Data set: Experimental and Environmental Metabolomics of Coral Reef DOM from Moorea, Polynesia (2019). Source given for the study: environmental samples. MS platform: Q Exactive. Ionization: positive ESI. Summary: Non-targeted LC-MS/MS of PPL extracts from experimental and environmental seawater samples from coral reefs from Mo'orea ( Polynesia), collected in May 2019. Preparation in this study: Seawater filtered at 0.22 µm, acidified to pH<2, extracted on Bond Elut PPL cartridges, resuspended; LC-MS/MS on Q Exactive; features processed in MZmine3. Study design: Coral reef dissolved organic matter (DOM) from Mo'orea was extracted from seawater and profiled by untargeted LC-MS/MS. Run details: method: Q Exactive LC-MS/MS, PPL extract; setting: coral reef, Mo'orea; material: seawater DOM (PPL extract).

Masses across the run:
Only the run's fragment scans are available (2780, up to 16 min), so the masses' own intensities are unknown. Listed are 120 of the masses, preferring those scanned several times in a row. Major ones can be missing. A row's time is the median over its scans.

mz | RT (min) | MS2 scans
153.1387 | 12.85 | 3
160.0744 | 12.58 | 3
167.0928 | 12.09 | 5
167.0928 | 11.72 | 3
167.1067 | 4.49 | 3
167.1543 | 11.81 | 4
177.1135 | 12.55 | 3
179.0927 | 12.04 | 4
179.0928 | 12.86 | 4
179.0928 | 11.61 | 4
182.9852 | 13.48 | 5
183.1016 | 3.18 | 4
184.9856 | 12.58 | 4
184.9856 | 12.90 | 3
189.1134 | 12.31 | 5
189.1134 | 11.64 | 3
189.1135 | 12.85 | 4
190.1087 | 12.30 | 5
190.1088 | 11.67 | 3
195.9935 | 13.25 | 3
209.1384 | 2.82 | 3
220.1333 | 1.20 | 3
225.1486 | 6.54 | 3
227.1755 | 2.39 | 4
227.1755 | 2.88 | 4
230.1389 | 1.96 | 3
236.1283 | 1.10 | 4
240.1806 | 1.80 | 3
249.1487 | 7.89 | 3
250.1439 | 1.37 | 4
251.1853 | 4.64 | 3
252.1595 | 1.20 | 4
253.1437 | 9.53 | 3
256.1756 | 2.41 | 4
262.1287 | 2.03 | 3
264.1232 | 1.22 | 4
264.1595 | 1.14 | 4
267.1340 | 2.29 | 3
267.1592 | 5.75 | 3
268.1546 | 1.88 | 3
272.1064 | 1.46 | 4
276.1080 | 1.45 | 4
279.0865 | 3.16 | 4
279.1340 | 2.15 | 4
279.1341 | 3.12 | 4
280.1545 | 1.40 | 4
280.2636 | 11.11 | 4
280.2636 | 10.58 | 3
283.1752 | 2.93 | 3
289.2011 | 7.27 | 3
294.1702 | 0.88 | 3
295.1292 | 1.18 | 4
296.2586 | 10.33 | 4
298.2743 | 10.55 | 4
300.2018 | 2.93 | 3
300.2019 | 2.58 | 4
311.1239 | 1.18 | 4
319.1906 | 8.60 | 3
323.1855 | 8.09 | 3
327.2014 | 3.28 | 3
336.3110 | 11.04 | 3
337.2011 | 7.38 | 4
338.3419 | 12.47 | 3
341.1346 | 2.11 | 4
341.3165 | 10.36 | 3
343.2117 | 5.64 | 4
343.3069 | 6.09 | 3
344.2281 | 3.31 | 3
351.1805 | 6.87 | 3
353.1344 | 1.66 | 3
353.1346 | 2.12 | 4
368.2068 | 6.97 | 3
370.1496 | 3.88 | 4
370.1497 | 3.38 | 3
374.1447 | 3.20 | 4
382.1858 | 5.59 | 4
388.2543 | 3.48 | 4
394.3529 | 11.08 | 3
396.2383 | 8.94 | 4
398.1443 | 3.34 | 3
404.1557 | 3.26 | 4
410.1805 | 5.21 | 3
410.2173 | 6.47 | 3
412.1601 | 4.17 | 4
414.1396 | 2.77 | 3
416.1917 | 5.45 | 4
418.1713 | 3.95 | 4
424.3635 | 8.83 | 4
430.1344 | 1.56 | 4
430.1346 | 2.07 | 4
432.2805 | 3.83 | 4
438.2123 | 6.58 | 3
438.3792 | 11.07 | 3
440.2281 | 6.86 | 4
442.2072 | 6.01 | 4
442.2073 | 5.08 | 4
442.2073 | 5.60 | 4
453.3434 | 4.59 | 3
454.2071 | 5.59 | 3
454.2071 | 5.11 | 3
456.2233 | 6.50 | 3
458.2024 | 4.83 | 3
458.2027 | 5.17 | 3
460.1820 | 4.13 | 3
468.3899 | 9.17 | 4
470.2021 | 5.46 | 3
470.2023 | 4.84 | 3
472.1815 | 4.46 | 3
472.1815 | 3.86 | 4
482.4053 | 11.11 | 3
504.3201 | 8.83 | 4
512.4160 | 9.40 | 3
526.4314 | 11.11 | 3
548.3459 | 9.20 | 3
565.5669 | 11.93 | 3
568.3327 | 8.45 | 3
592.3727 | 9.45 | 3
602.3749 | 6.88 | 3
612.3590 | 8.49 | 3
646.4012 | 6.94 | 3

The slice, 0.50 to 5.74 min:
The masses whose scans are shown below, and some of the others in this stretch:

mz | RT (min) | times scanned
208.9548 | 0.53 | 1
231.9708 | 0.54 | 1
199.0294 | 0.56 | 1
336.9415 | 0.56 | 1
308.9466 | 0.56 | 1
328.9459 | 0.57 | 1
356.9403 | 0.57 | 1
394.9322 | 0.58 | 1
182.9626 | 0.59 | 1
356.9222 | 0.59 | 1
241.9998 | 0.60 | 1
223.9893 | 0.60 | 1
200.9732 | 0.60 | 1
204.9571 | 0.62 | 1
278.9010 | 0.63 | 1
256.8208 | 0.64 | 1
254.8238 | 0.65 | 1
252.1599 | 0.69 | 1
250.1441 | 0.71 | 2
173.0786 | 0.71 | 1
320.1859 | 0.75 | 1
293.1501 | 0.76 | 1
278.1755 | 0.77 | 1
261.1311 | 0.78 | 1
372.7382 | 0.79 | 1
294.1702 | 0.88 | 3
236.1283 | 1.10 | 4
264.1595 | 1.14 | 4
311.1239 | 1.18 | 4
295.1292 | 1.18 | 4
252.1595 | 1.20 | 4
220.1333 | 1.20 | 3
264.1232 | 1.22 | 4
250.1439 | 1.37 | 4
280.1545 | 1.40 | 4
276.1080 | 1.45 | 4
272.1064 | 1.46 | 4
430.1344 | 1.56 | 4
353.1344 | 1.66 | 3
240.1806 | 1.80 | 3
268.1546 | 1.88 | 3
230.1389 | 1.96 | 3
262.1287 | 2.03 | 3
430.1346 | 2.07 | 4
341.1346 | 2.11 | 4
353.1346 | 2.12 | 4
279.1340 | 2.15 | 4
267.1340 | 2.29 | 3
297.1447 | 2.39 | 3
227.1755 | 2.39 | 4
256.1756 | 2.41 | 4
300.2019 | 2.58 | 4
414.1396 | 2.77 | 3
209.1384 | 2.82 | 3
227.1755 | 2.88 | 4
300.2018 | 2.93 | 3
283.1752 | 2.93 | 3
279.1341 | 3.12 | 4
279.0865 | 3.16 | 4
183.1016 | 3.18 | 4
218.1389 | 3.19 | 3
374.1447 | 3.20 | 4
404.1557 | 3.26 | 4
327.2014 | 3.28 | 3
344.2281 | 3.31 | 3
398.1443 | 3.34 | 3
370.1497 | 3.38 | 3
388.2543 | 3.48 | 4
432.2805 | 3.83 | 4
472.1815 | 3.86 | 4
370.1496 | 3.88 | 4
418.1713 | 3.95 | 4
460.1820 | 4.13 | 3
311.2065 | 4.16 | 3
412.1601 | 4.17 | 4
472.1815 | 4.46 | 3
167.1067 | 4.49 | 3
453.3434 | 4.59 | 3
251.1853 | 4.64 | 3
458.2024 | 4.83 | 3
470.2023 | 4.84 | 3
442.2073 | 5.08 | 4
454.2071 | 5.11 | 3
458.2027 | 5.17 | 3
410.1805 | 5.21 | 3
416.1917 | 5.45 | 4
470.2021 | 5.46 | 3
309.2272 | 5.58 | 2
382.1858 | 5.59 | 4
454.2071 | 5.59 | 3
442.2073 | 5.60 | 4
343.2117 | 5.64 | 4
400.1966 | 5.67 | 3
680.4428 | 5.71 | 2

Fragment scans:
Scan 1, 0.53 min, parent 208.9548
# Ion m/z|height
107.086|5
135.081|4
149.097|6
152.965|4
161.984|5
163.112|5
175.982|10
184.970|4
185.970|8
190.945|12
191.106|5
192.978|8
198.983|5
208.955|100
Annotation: Likely inorganic or metal-containing ion. Estimated probability 0.80.

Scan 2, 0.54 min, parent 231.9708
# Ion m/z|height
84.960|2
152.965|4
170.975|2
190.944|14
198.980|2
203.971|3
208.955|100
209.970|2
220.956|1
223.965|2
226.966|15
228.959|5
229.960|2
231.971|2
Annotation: Likely inorganic or metal-containing ion. Estimated probability 0.80.

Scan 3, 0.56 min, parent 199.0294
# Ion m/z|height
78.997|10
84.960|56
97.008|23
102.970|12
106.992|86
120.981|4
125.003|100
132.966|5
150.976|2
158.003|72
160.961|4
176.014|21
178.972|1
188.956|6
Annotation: Probably not a sample metabolite as such: calcium adduct ion, CaC8H7N4+. Estimated probability 0.72.

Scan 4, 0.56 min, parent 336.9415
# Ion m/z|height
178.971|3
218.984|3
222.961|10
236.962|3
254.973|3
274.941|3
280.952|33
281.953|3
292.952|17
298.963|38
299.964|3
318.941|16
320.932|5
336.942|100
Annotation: Likely inorganic or metal-containing ion. Estimated probability 0.80.

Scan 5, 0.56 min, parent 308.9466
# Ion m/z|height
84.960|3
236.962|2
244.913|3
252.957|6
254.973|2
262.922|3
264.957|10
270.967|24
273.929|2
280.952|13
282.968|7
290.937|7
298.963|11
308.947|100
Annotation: Likely inorganic or metal-containing ion. Estimated probability 0.80.

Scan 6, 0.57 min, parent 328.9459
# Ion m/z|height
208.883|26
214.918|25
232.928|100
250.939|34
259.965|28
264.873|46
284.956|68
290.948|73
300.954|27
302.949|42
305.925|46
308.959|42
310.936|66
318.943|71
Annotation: Likely inorganic or metal-containing ion. Estimated probability 0.80.

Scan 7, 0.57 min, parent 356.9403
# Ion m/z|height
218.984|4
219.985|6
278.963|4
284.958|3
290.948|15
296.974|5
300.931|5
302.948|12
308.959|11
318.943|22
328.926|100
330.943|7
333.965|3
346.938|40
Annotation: Likely inorganic or metal-containing ion. Estimated probability 0.80.

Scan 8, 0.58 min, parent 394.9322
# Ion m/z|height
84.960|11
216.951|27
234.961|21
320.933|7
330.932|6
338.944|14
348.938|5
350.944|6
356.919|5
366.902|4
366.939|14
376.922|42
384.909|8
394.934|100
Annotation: Likely inorganic or metal-containing ion. Estimated probability 0.80.

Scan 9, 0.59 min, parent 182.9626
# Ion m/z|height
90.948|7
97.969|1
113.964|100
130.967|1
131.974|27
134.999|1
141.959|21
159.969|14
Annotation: Likely inorganic or metal-containing ion. Estimated probability 0.80.

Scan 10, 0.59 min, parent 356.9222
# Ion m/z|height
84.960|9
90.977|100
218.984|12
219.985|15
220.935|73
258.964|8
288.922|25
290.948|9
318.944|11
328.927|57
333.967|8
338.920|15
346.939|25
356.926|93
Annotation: Likely inorganic or metal-containing ion. Estimated probability 0.80.

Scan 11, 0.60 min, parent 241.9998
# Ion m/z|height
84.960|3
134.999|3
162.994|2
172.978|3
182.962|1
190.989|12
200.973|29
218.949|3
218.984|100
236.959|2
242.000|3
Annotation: Likely inorganic or metal-containing ion. Estimated probability 0.80.

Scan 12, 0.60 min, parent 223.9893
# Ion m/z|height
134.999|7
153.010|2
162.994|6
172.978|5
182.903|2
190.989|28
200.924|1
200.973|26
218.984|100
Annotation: Likely metal adduct ion. Estimated probability 0.58.

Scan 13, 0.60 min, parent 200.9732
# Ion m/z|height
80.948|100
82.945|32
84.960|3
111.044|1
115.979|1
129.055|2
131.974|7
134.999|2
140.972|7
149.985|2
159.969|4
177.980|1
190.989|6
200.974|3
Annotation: Likely inorganic or metal-containing ion. Estimated probability 0.80.

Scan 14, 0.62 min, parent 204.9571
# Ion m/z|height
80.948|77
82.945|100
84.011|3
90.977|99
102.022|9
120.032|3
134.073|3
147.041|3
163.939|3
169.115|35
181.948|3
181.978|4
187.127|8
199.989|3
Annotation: Likely inorganic or metal-containing ion. Estimated probability 0.80.

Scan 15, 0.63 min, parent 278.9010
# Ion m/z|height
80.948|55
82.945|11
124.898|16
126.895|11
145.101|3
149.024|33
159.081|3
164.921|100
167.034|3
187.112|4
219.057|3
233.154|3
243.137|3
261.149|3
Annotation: Likely inorganic or metal-containing ion. Estimated probability 0.80.

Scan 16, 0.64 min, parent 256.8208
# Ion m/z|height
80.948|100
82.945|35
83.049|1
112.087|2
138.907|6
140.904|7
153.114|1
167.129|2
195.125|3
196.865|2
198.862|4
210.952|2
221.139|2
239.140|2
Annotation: Likely inorganic or metal-containing ion. Estimated probability 0.80.

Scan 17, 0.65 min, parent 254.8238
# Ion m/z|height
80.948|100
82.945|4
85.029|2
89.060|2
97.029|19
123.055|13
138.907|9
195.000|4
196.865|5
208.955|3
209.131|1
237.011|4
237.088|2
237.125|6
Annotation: Probably not a sample metabolite as such: salt cluster ion, Cl4Na5+. Estimated probability 0.96.

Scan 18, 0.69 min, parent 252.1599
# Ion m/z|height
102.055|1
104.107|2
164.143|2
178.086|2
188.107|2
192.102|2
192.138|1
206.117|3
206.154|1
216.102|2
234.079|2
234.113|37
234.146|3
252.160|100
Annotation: Tentative composition C14H22NO3+.

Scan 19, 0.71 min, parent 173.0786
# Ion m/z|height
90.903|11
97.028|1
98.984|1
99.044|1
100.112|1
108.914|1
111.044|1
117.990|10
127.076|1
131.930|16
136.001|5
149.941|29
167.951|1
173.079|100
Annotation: Likely inorganic or metal-containing ion. A better scan would help confirm this. Estimated probability 0.78.

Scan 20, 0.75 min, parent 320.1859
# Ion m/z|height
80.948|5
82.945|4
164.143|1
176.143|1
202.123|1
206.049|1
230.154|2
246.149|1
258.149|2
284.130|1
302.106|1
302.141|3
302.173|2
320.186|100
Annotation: Tentative composition C18H26NO4+. A better scan would help confirm this.

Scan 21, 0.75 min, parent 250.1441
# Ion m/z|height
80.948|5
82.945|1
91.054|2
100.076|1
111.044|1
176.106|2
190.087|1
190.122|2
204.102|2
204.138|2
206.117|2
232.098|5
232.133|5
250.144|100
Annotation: Tentative composition C14H20NO3+. Estimated probability 0.89.
Assigned peaks: 91.054 C7H7+ | 100.076 C5H10NO+ | 111.044 C6H7O2+ | 176.106 C11H14NO+ (loss of C3H6O2) | 190.087 C11H12NO2+ (loss of C3H8O) | 190.122 C12H16NO+ (loss of C2H4O2) | 204.102 C12H14NO2+ (loss of C2H6O) | 204.138 C13H18NO+ (loss of CH2O2) | 206.117 C12H16NO2+ (loss of C2H4O) | 232.133 C14H18NO2+ (loss of H2O) | 250.144 precursor

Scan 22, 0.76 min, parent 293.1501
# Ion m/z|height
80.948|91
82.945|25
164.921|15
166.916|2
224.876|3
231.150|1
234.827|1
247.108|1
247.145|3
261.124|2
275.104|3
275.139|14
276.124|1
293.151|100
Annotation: Ion formula C15H21N2O4+; adduct and structure open. A better scan would help confirm this.

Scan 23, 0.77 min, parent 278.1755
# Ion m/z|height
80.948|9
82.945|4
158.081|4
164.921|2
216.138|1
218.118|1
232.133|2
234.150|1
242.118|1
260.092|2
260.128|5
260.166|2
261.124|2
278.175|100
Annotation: Tentative composition C16H24NO3+.

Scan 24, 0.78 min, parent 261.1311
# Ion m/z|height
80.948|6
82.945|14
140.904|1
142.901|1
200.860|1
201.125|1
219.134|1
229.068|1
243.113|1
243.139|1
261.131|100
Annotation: Likely inorganic or metal-containing ion. Estimated probability 0.80.

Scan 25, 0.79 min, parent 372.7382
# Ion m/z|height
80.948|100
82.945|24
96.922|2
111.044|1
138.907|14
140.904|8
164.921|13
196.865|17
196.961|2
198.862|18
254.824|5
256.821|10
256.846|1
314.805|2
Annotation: Likely inorganic or metal-containing ion. Estimated probability 0.80.

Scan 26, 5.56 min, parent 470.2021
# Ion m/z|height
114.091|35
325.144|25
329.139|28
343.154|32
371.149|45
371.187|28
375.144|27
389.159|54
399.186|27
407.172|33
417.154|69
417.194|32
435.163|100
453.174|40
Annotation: Ion formula C22H32NO10+; adduct and structure open. Estimated probability 1.00.
Assigned peaks: 325.144 C20H21O4+ | 329.139 C19H21O5+ | 343.154 C20H23O5+ | 371.149 C21H23O6+ | 375.144 C20H23O7+ | 389.159 C21H25O7+ | 407.172 C21H27O8+ (loss of CH5NO2) | 417.154 C22H25O8+ (loss of 2 H2O + NH3)

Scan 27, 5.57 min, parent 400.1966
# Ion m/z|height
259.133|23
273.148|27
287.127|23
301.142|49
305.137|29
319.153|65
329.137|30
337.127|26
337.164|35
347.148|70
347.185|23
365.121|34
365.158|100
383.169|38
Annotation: Likely formula C19H26O8 ([M+NH4]+, ion C19H30NO8+).

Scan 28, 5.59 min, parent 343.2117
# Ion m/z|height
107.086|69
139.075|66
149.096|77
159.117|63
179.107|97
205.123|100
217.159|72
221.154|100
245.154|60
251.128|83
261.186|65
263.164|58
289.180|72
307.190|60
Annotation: Likely formula C18H30O6 ([M+H]+, ion C18H31O6+). Estimated probability 0.91.
Assigned peaks: 107.086 C8H11+ | 139.075 C8H11O2+ | 149.096 C10H13O+ | 159.117 C12H15+ | 179.107 C11H15O2+ | 217.159 C15H21O+ | 221.154 C14H21O2+ | 245.154 C16H21O2+ | 263.164 C16H23O3+ | 289.180 C18H25O3+ (loss of 3 H2O) | 307.190 C18H27O4+ (loss of 2 H2O)

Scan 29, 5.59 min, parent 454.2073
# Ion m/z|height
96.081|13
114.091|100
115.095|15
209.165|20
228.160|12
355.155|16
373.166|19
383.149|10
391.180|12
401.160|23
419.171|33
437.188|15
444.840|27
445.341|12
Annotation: Tentative composition C22H32NO9+. Estimated probability 0.60.
Assigned peaks: 228.160 C12H22NO3+ | 355.155 C21H23O5+ | 373.166 C21H25O6+ | 383.149 C22H23O6+ | 401.160 C22H25O7+ (loss of 2 H2O + NH3) | 419.171 C22H27O8+ (loss of H2O + NH3)

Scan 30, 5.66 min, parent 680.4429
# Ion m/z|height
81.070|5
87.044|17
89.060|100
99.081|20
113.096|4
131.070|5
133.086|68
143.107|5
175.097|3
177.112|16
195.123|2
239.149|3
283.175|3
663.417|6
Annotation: Likely formula C30H62O15 ([M+NH4]+, ion C30H66NO15+). Estimated probability 0.86. Likely class: Organooxygen compounds.
Assigned peaks: 81.070 C6H9+ | 87.044 C4H7O2+ | 89.060 C4H9O2+ | 99.081 C6H11O+ | 131.070 C6H11O3+ | 133.086 C6H13O3+ | 143.107 C8H15O2+ | 177.112 C8H17O4+ | 663.417 C30H63O15+ (loss of NH3)
Candidates for C30H62O15 [M+NH4]+, with the chance of each: 0.43 CCOCCOCCOCCOCCOCCOCCOCCOCCOCCOCCOCCOCCOCCOCCO | 0.17 OCCOCCOCCOCCOCCOCCOCCCCOCCOCCOCCOCCOCCOCCOCCO | 0.40 something else

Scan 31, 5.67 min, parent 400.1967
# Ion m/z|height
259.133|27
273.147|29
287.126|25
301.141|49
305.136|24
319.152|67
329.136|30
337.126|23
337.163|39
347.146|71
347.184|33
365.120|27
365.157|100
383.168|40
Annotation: Ion formula C19H30NO8+; adduct and structure open. A better scan would help confirm this.

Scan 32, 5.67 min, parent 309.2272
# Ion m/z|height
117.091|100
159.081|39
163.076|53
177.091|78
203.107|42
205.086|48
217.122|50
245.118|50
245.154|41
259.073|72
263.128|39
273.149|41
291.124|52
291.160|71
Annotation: Ion formula C15H33O6+; adduct and structure open. A better scan would help confirm this. Much of the strong signal is not assigned to this ion.

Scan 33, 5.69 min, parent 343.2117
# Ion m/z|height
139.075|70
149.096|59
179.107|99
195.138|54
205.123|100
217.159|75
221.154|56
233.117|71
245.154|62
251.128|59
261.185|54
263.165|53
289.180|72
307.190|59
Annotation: Formula candidates: C18H31O6+, score 0.91. Assuming C18H31O6+: assigned product ions: 307.190 C18H27O4+, 289.180 C18H25O3+, 263.165 C16H23O3+, 261.185 C17H25O2+, 245.154 C16H21O2+, 221.154 C14H21O2+, 217.159 C15H21O+, 195.138 C12H19O2+, 179.107 C11H15O2+, 149.096 C10H13O+, 139.075 C8H11O2+. Mass differences fit 2 H2O to 307.190, 3 H2O to 289.180.

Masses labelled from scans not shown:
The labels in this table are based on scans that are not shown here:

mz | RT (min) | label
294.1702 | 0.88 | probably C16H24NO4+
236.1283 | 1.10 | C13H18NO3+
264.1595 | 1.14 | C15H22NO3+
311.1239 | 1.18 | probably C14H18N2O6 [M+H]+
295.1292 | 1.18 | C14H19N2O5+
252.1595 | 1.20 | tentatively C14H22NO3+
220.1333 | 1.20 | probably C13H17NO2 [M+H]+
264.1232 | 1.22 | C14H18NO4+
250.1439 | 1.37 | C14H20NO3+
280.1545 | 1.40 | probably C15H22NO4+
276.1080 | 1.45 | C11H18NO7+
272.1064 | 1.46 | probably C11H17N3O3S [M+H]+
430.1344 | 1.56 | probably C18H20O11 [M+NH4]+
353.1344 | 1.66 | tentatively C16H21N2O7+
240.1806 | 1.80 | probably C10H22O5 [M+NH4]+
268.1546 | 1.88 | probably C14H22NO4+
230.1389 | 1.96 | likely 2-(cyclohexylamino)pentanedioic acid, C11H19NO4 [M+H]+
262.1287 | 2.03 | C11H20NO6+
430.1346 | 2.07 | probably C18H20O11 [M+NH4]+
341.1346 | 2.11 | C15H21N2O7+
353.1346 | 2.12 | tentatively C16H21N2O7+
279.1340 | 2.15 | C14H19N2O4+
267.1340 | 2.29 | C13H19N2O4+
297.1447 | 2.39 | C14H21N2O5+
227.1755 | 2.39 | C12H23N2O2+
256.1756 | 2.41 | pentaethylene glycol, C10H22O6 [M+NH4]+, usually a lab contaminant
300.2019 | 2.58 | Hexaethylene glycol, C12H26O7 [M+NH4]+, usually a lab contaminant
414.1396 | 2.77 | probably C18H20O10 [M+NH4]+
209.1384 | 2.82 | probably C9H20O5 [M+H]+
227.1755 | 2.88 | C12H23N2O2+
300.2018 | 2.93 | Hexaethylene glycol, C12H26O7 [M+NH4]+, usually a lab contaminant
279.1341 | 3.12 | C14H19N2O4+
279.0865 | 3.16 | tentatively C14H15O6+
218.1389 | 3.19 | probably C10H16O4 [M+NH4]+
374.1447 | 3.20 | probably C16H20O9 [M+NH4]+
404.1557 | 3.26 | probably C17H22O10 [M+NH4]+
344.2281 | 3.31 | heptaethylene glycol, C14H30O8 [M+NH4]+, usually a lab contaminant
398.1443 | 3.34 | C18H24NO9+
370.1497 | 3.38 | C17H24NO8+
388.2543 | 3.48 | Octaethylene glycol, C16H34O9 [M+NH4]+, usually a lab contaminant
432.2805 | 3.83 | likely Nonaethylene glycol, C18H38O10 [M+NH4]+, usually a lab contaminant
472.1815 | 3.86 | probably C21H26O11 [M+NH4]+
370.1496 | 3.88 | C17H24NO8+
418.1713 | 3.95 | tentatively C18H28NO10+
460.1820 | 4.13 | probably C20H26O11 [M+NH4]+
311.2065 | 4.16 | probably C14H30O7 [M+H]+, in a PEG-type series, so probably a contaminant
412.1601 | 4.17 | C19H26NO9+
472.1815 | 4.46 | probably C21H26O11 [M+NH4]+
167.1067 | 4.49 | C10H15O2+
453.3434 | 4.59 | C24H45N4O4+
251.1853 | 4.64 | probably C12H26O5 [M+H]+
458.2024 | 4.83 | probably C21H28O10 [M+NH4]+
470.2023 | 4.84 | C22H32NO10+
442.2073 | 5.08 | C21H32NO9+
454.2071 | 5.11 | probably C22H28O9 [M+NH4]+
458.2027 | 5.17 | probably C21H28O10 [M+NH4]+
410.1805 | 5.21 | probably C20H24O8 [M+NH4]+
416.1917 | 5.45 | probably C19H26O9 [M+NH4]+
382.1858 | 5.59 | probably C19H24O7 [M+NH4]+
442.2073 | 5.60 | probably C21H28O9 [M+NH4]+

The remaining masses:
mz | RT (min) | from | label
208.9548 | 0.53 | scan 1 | probably an inorganic or metal-containing ion
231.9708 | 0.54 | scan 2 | probably an inorganic or metal-containing ion
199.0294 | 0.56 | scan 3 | probably a calcium adduct ion
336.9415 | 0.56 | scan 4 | probably an inorganic or metal-containing ion
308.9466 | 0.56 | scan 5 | probably an inorganic or metal-containing ion
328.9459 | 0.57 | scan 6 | probably an inorganic or metal-containing ion
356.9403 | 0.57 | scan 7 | probably an inorganic or metal-containing ion
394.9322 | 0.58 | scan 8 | probably an inorganic or metal-containing ion
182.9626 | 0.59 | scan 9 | probably an inorganic or metal-containing ion
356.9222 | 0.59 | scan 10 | probably an inorganic or metal-containing ion
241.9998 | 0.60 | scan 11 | probably an inorganic or metal-containing ion
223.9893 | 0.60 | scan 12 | probably a metal adduct ion
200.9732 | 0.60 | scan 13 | probably an inorganic or metal-containing ion
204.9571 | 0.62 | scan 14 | probably an inorganic or metal-containing ion
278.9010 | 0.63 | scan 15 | probably an inorganic or metal-containing ion
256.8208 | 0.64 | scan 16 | probably an inorganic or metal-containing ion
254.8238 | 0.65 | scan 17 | probably a salt cluster ion
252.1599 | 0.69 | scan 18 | tentatively C14H22NO3+
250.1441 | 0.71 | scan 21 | tentatively C14H20NO3+
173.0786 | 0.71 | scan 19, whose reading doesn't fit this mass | not assigned
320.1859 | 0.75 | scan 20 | tentatively C18H26NO4+
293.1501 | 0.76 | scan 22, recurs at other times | probably C15H21N2O4+ (perhaps background, or a peak's tail)
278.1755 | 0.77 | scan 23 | tentatively C16H24NO3+
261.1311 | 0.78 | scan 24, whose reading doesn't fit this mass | not assigned
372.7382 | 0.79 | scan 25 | probably an inorganic or metal-containing ion
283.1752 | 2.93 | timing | probably [M+H]+ of the molecule that gives 300.2018 (Hexaethylene glycol), usually a lab contaminant
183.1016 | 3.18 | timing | probably [M+H-H2O]+ of the molecule that gives 218.1389 (C10H16O4)
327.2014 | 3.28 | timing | probably [M+H]+ of the molecule that gives 344.2281 (heptaethylene glycol), usually a lab contaminant
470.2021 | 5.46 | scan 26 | C22H32NO10+
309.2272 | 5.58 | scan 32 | probably C15H33O6+ (the spectrum may be mixed)
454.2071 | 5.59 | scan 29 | tentatively C22H32NO9+
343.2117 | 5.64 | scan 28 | probably C18H30O6 [M+H]+
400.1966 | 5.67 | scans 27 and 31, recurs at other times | probably C19H26O8 [M+NH4]+ (perhaps background, or a peak's tail)
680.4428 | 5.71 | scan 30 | probably C30H62O15 [M+NH4]+, in a PEG-type series, so probably a contaminant

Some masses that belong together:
- At 2.93 min, 2 masses probably come from one molecule, Hexaethylene glycol (C12H26O7), usually a lab contaminant: 300.2018 [M+NH4]+ and 283.1752 [M+H]+.
- At 3.19 min, 2 masses probably come from one molecule, C10H16O4: 218.1389 [M+NH4]+ and 183.1016 [M+H-H2O]+.
- At 3.31 min, 2 masses probably come from one molecule, heptaethylene glycol (C14H30O8), usually a lab contaminant: 344.2281 [M+NH4]+ and 327.2014 [M+H]+.